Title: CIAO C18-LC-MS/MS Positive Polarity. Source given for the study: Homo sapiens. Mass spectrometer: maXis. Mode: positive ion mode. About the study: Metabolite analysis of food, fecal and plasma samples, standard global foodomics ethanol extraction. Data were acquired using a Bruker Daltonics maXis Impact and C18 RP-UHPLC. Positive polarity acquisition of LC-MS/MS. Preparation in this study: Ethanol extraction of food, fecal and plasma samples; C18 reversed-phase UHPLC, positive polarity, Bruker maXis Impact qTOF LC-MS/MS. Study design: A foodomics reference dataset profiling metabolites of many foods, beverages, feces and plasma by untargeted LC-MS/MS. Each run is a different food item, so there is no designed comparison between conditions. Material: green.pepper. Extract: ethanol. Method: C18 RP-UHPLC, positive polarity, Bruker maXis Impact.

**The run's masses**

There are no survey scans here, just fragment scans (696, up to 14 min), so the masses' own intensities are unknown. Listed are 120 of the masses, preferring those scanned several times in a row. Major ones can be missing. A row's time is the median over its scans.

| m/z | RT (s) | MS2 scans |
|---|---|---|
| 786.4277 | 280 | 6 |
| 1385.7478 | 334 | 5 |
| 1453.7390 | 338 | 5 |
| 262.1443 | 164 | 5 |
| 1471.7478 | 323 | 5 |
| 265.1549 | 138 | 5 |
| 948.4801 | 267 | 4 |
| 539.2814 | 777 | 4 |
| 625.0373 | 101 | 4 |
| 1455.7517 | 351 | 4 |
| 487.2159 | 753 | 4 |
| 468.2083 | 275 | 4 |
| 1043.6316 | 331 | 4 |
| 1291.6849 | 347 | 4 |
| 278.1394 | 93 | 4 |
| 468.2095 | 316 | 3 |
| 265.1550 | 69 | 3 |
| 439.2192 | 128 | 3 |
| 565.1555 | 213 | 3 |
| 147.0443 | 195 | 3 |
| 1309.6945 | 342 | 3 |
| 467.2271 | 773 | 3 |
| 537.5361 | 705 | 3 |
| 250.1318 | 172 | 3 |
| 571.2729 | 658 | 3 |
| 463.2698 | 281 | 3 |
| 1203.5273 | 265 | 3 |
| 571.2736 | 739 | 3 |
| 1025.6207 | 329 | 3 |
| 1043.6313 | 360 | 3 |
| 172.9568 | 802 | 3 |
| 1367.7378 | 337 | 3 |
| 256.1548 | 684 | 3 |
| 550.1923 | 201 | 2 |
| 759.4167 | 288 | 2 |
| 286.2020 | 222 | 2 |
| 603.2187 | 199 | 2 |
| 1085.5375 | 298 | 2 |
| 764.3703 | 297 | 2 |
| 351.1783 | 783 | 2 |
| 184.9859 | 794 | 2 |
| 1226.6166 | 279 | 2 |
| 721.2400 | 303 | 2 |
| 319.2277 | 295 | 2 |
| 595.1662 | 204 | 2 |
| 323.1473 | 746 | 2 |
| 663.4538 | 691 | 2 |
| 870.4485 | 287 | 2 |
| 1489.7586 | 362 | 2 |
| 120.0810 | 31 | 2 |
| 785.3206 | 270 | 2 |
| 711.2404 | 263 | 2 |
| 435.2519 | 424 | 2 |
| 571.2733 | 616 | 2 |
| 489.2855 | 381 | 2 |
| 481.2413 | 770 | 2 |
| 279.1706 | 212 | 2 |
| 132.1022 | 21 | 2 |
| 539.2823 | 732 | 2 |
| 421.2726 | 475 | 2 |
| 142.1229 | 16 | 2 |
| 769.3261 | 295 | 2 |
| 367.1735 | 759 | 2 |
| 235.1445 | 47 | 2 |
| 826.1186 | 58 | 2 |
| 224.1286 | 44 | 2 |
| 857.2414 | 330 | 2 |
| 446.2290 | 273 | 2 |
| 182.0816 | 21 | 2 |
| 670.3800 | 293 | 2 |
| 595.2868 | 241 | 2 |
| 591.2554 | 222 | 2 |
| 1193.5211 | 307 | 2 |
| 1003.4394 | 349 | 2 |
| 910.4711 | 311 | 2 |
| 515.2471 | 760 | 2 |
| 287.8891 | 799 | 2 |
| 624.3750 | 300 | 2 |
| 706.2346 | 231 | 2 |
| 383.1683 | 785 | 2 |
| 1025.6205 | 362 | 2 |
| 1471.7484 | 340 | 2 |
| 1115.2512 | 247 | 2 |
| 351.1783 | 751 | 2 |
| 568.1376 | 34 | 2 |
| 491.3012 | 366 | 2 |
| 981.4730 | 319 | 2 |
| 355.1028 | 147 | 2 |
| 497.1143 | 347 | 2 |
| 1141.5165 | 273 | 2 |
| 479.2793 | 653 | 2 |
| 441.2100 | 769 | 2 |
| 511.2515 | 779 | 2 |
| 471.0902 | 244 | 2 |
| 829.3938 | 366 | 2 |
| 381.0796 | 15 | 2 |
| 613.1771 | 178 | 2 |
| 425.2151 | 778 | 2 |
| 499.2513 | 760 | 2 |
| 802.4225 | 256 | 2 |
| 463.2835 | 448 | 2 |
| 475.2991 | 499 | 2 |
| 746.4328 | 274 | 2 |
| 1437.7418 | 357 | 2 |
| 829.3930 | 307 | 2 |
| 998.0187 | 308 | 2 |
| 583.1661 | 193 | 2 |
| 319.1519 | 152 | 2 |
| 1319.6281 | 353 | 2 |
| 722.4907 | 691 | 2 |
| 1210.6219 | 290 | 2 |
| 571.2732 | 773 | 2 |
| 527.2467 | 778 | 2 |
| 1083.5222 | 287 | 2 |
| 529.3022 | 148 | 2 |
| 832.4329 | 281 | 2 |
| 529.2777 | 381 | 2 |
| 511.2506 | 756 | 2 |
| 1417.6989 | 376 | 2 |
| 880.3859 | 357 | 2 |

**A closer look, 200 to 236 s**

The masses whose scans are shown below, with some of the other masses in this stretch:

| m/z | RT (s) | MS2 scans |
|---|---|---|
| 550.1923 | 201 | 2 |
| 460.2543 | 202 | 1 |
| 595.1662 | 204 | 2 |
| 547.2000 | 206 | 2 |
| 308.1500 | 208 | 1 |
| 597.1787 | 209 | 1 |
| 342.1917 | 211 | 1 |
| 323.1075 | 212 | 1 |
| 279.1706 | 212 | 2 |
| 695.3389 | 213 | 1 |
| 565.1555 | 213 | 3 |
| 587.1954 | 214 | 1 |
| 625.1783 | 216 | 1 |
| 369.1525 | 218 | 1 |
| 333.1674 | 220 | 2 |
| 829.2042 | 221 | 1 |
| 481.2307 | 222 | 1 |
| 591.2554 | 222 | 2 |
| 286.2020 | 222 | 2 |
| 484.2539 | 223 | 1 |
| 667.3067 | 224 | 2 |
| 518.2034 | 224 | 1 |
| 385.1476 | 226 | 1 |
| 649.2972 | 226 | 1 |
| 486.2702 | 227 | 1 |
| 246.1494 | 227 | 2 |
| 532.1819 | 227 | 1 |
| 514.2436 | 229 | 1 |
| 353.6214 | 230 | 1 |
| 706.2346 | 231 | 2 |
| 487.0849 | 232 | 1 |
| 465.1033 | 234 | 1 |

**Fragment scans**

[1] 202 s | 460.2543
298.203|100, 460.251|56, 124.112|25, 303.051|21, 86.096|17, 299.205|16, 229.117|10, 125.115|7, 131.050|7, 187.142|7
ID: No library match. No confident formula. Precursor loses C6H10O5 to 298.203. Fragments with one fitting formula: 124.112 C8H14N+, 86.096 C5H12N+.

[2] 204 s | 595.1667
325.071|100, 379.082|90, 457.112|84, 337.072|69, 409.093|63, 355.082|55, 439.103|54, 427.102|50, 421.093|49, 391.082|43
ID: Putatively Vicenin 2 (C27H30O15, [M+H]+): C1(O)C(CO)OC(c2c(O)c(C3OC(CO)C(O)C(O)C3O)c(O)c3c(=O)cc(-c4ccc(O)cc4)oc23)C(O)C1O The spectrum does not separate it from 5,7-dihydroxy-3-(4-hydroxyphenyl)-6,8-bis[3,4,5-trihydroxy-6-(hydroxymethyl)oxan-2-yl]chromen-4-one (O=c1c(-c2ccc(O)cc2)coc2c(C3OC(CO)C(O)C(O)C3O)c(O)c(C3OC(CO)C(O)C(O)C3O)c(O)c12).
Peak formulas, by exact mass:
457.112 C23H21O10+
427.102 C22H19O9+
355.082 C19H15O7+
337.072 C19H13O6+
325.071 C18H13O6+

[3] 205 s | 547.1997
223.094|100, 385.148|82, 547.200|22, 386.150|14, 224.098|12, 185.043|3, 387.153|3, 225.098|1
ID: C22H36NaO14+; most likely C22H36O14 as [M+Na]+. No structure assigned.
Peak formulas, by exact mass:
547.200 C22H36NaO14+ (precursor)
385.148 C16H26NaO9+
223.094 C10H16NaO4+

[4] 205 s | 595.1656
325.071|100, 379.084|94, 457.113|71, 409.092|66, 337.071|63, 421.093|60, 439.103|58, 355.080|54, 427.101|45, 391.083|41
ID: The ion is C27H31O15+.

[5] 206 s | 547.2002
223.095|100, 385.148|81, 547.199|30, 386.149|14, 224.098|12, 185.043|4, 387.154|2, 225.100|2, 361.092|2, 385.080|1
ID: C22H36NaO14+; most likely C22H36O14 as [M+Na]+. No structure assigned.
Peak formulas, by exact mass:
547.199 C22H36NaO14+ (precursor)
385.148 C16H26NaO9+
223.095 C10H16NaO4+

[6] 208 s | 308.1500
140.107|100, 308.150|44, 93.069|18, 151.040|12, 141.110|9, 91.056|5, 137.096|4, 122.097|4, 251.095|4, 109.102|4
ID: C16H22NO5+; most likely C16H21NO5 as [M+H]+. No structure assigned. Class: Benzene and substituted derivatives.
Peak formulas, by exact mass:
308.150 C16H22NO5+ (precursor)
151.040 C8H7O3+
140.107 C8H14NO+
137.096 C9H13O+
122.097 C8H12N+
93.069 C7H9+
Candidates for C16H21NO5 [M+H]+, with the chance of each:
COc1ccc(C(=O)OC2CC3CC(O)C(C2)N3C)cc1O (in silico) 0.09
COc1cc(C(=O)OC2CC3CC(O)C(C2)N3C)ccc1O (in silico) 0.06
something else 0.85

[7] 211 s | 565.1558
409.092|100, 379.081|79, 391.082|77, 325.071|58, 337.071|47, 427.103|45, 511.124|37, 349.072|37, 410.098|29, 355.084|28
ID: The ion is C26H29O14+. A better scan would help confirm this.

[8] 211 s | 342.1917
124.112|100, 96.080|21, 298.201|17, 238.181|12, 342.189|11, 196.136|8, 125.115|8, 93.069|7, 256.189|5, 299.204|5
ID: Tentative composition C17H28NO6+.
Peak formulas, by exact mass:
342.189 C17H28NO6+ (precursor)
298.201 C16H28NO4+ loss of CO2
238.181 C14H24NO2+
124.112 C8H14N+
96.080 C6H10N+
93.069 C7H9+

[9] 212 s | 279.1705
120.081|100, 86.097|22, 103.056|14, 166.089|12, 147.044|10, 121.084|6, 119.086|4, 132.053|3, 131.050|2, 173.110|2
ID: Tentatively H-Phe-Leu-OH, CC(C)CC(NC(=O)C(N)Cc1ccccc1)C(=O)O or a related isomer (C15H22N2O3, [M+H]+).
Peak formulas, by exact mass:
147.044 C9H7O2+
120.081 C8H10N+
86.097 C5H12N+

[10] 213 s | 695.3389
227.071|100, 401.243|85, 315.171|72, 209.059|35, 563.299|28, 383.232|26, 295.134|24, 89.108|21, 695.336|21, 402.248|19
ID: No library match. No confident formula. Fragments with one fitting formula: 89.108 C4H13N2+.

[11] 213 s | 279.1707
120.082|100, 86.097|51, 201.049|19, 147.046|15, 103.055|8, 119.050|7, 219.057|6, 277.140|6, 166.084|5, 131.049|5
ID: Tentatively 2-[[(2S)-2-amino-3-phenylpropanoyl]amino]hexanoic acid, CCCCC(NC(=O)C(N)Cc1ccccc1)C(=O)O or a related isomer (C15H22N2O3, [M+H]+). Class: Carboxylic acids and derivatives. A better scan would help confirm this.
Peak formulas, by exact mass:
131.049 C9H7O+
120.082 C8H10N+
119.050 C8H7O+
103.055 C8H7+
86.097 C5H12N+

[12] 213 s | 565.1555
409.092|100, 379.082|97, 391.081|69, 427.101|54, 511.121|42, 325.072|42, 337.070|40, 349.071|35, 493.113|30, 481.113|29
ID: The ion is C26H29O14+. A better scan would help confirm this.

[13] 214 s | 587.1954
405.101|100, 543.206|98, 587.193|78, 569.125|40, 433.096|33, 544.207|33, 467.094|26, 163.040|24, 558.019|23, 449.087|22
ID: Tentative composition C24H36NaO15+.
Peak formulas, by exact mass:
587.193 C24H36NaO15+ (precursor)
543.206 C23H36NaO13+ loss of CO2
433.096 C15H22NaO13+
405.101 C14H22NaO12+
163.040 C9H7O3+

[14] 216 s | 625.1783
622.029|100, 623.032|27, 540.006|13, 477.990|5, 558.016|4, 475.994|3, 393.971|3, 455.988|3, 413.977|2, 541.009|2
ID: The ion is C28H33O16+. Much of the strong signal is not assigned to this ion.

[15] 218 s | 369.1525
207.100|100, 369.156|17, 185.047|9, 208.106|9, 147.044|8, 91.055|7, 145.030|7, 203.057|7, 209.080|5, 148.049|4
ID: C16H26NaO8+; most likely C16H26O8 as [M+Na]+. No structure assigned.
Peak formulas, by exact mass:
369.156 C16H26NaO8+ (precursor)
209.080 C9H14NaO4+
207.100 C10H16NaO3+
147.044 C9H7O2+
91.055 C7H7+

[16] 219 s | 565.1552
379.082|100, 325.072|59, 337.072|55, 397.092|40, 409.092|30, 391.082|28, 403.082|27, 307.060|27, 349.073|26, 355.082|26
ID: The ion is C26H29O14+.
Peak formulas, by exact mass:
403.082 C23H15O7+
397.092 C21H17O8+
355.082 C19H15O7+
337.072 C19H13O6+
325.072 C18H13O6+
307.060 C18H11O5+

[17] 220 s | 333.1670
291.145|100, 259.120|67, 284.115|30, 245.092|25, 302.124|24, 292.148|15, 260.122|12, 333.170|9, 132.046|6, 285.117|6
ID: C15H21N6O3+; most likely C15H20N6O3 as [M+H]+. No structure assigned.
Peak formulas, by exact mass:
333.170 C15H21N6O3+ (precursor)
302.124 C14H16N5O3+ loss of CH5N
291.145 C14H19N4O3+ loss of CH2N2
284.115 C14H14N5O2+
259.120 C13H15N4O2+ loss of C2H6N2O
245.092 C13H13N2O3+ loss of C2H8N4

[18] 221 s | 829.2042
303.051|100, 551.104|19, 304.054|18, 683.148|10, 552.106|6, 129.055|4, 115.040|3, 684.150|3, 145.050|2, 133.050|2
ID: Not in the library, but it fragments like Quercetin-3-(2''-Apiosyl-6''rhamnosylglucoside) (CC1OC(OCC2OC(Oc3c(-c4ccc(O)c(O)c4)oc4cc(O)cc(O)c4c3=O)C(O)C(O)C2O)C(OC2OCC(O)(CO)C2O)C(O)C1O) offset by +86.0004 = +C3H2O3. (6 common, 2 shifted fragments) That gives C35H40O23 ([M+H]+). Treat the relationship as a lead only.
Peak formulas, by exact mass:
551.104 C24H23O15+
303.051 C15H11O7+
145.050 C6H9O4+
133.050 C5H9O4+
129.055 C6H9O3+
115.040 C5H7O3+

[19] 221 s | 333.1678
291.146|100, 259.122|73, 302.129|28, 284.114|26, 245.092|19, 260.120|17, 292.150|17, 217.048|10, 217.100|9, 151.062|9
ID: Tentative composition C15H21N6O3+.
Peak formulas, by exact mass:
291.146 C14H19N4O3+ loss of CH2N2
284.114 C14H14N5O2+
245.092 C13H13N2O3+ loss of C2H8N4
151.062 C6H7N4O+

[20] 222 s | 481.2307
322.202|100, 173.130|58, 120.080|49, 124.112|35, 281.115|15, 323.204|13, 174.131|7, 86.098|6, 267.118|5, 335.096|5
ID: The ion is C22H33N4O8+. A better scan would help confirm this.

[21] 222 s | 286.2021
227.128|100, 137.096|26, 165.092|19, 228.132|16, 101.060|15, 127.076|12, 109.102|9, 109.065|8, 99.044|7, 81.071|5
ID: The ion is C15H28NO4+.
Peak formulas, by exact mass:
227.128 C12H19O4+ loss of C3H9N
137.096 C9H13O+
127.076 C7H11O2+
109.102 C8H13+
109.065 C7H9O+
101.060 C5H9O2+
99.044 C5H7O2+
81.071 C6H9+

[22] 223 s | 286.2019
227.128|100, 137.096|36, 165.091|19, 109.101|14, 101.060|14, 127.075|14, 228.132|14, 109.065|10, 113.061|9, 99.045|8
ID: The ion is C15H28NO4+.
Peak formulas, by exact mass:
227.128 C12H19O4+ loss of C3H9N
137.096 C9H13O+
127.075 C7H11O2+
109.101 C8H13+
109.065 C7H9O+
101.060 C5H9O2+
99.045 C5H7O2+

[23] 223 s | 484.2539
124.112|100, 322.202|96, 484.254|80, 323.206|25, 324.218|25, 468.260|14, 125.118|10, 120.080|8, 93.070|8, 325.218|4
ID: C24H38NO9+; most likely C24H37NO9 as [M+H]+. No structure assigned.
Peak formulas, by exact mass:
484.254 C24H38NO9+ (precursor)
324.218 C18H30NO4+
322.202 C18H28NO4+
124.112 C8H14N+
120.080 C8H10N+
93.070 C7H9+

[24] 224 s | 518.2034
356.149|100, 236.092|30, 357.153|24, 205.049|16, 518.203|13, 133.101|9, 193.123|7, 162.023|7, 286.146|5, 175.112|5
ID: C26H32NO10+; most likely C26H31NO10 as [M+H]+. No structure assigned. Class: Flavonoids.
Peak formulas, by exact mass:
518.203 C26H32NO10+ (precursor)
356.149 C20H22NO5+
236.092 C12H14NO4+
205.049 C11H9O4+
193.123 C12H17O2+
175.112 C12H15O+
133.101 C10H13+

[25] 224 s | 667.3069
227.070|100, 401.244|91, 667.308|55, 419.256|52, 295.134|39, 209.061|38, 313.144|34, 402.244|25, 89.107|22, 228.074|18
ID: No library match. No confident formula. Fragments with one fitting formula: 89.107 C4H13N2+.

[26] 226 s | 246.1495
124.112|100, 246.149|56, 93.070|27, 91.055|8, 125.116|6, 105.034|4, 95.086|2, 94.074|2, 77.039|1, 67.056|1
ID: The ion is C15H20NO2+. Class: Benzene and substituted derivatives.
Peak formulas, by exact mass:
246.149 C15H20NO2+ (precursor)
124.112 C8H14N+
105.034 C7H5O+
93.070 C7H9+
91.055 C7H7+

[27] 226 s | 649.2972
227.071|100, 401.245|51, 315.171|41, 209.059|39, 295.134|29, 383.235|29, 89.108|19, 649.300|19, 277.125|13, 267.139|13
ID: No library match. No confident formula. Fragments with one fitting formula: 89.108 C4H13N2+.

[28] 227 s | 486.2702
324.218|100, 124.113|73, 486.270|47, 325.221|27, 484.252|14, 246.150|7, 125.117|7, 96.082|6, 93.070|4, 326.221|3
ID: The ion is C24H40NO9+.
Peak formulas, by exact mass:
486.270 C24H40NO9+ (precursor)
324.218 C18H30NO4+
246.150 C15H20NO2+
124.113 C8H14N+
96.082 C6H10N+
93.070 C7H9+

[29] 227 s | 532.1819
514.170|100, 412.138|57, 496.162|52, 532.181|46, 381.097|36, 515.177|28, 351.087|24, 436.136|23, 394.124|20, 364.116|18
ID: C26H30NO11+; most likely C26H29NO11 as [M+H]+. No structure assigned.
Peak formulas, by exact mass:
532.181 C26H30NO11+ (precursor)
514.170 C26H28NO10+ loss of H2O
496.162 C26H26NO9+ loss of 2 H2O
436.136 C21H24O10+•
412.138 C19H24O10+•
381.097 C21H17O7+
364.116 C18H20O8+•
351.087 C20H15O6+

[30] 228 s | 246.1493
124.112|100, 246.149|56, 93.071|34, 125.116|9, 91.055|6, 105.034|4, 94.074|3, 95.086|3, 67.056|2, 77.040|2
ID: The ion is C15H20NO2+.
Peak formulas, by exact mass:
246.149 C15H20NO2+ (precursor)
124.112 C8H14N+
105.034 C7H5O+
93.071 C7H9+
91.055 C7H7+

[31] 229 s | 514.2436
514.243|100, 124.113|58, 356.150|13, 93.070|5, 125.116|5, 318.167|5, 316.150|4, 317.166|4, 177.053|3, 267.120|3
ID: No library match. No confident formula. Fragments with one fitting formula: 124.113 C8H14N+, 93.070 C7H9+.

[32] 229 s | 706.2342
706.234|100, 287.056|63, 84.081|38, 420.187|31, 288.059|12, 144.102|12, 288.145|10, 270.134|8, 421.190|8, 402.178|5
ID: C33H40NO16+; most likely C33H39NO16 as [M+H]+. No structure assigned. Class: Flavonoids.
Peak formulas, by exact mass:
706.234 C33H40NO16+ (precursor)
420.187 C18H30NO10+
402.178 C18H28NO9+
288.145 C13H22NO6+
287.056 C15H11O6+
270.134 C13H20NO5+
144.102 C7H14NO2+
84.081 C5H10N+

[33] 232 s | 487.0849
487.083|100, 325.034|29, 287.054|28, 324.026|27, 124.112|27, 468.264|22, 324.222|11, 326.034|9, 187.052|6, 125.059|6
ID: Tentatively Hyperoside, O=c1c(OC2OC(CO)C(O)C(O)C2O)c(-c2ccc(O)c(O)c2)oc2cc(O)cc(O)c12 or a related isomer (C21H20O12, [M+Na]+).

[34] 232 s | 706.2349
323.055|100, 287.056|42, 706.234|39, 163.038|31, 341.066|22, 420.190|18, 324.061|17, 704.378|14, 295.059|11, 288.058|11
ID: C33H40NO16+; most likely C33H39NO16 as [M+H]+. No structure assigned. Class: Flavonoids. A better scan would help confirm this.
Peak formulas, by exact mass:
706.234 C33H40NO16+ (precursor)
341.066 C18H13O7+
323.055 C18H11O6+
287.056 C15H11O6+
163.038 C9H7O3+

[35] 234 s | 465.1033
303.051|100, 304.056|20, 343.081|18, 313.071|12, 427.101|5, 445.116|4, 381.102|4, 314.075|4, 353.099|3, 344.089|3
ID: Elutes with scan 33, and together they fit one molecule, C21H20O12, as [M+Na]+ there and [M+H]+ here. So this ion is probably C21H21O12+.
Peak formulas, by exact mass:
343.081 C18H15O7+
313.071 C17H13O6+
303.051 C15H11O7+

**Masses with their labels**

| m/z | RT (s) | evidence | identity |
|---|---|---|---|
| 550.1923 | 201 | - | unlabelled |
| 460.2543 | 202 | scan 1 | unlabelled |
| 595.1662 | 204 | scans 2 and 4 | putatively Vicenin 2 or an isomer, C27H30O15 [M+H]+ |
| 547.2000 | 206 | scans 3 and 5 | probably C22H36O14 [M+Na]+ |
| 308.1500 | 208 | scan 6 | probably C16H21NO5 [M+H]+ |
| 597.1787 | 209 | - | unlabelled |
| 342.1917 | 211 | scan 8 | tentatively C17H28NO6+ |
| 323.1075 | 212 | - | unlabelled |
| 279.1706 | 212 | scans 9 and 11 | tentatively H-Phe-Leu-OH or an isomer, C15H22N2O3 [M+H]+ |
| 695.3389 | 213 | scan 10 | unlabelled |
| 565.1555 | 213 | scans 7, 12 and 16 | probably C26H29O14+ |
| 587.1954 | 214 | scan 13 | tentatively C24H36NaO15+ |
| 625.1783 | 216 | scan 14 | probably C28H33O16+ (the spectrum may be mixed) |
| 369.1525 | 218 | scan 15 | probably C16H26O8 [M+Na]+ |
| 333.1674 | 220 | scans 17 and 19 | probably C15H20N6O3 [M+H]+ |
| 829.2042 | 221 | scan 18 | probably C35H40O23 [M+H]+ |
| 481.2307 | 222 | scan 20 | probably C22H33N4O8+ |
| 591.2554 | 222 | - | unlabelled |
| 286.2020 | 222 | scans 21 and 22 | C15H28NO4+ |
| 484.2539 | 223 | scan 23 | probably C24H37NO9 [M+H]+ |
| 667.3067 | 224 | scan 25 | unlabelled |
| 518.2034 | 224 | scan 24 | probably C26H31NO10 [M+H]+ |
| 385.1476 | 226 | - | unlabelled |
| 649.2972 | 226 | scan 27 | unlabelled |
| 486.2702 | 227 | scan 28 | C24H40NO9+ |
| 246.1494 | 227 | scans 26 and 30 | C15H20NO2+ |
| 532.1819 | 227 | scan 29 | probably C26H29NO11 [M+H]+ |
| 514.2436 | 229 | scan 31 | unlabelled |
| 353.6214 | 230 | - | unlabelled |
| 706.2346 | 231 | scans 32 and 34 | probably C33H39NO16 [M+H]+ |
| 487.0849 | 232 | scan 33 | tentatively Hyperoside or an isomer, C21H20O12 [M+Na]+ |
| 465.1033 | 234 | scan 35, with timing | probably [M+H]+ of the molecule that gives 487.0849 (tentatively Hyperoside or an isomer) |

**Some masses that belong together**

- At 232 s, 2 masses probably come from one molecule, tentatively Hyperoside or an isomer (C21H20O12): 487.0849 [M+Na]+ and 465.1033 [M+H]+.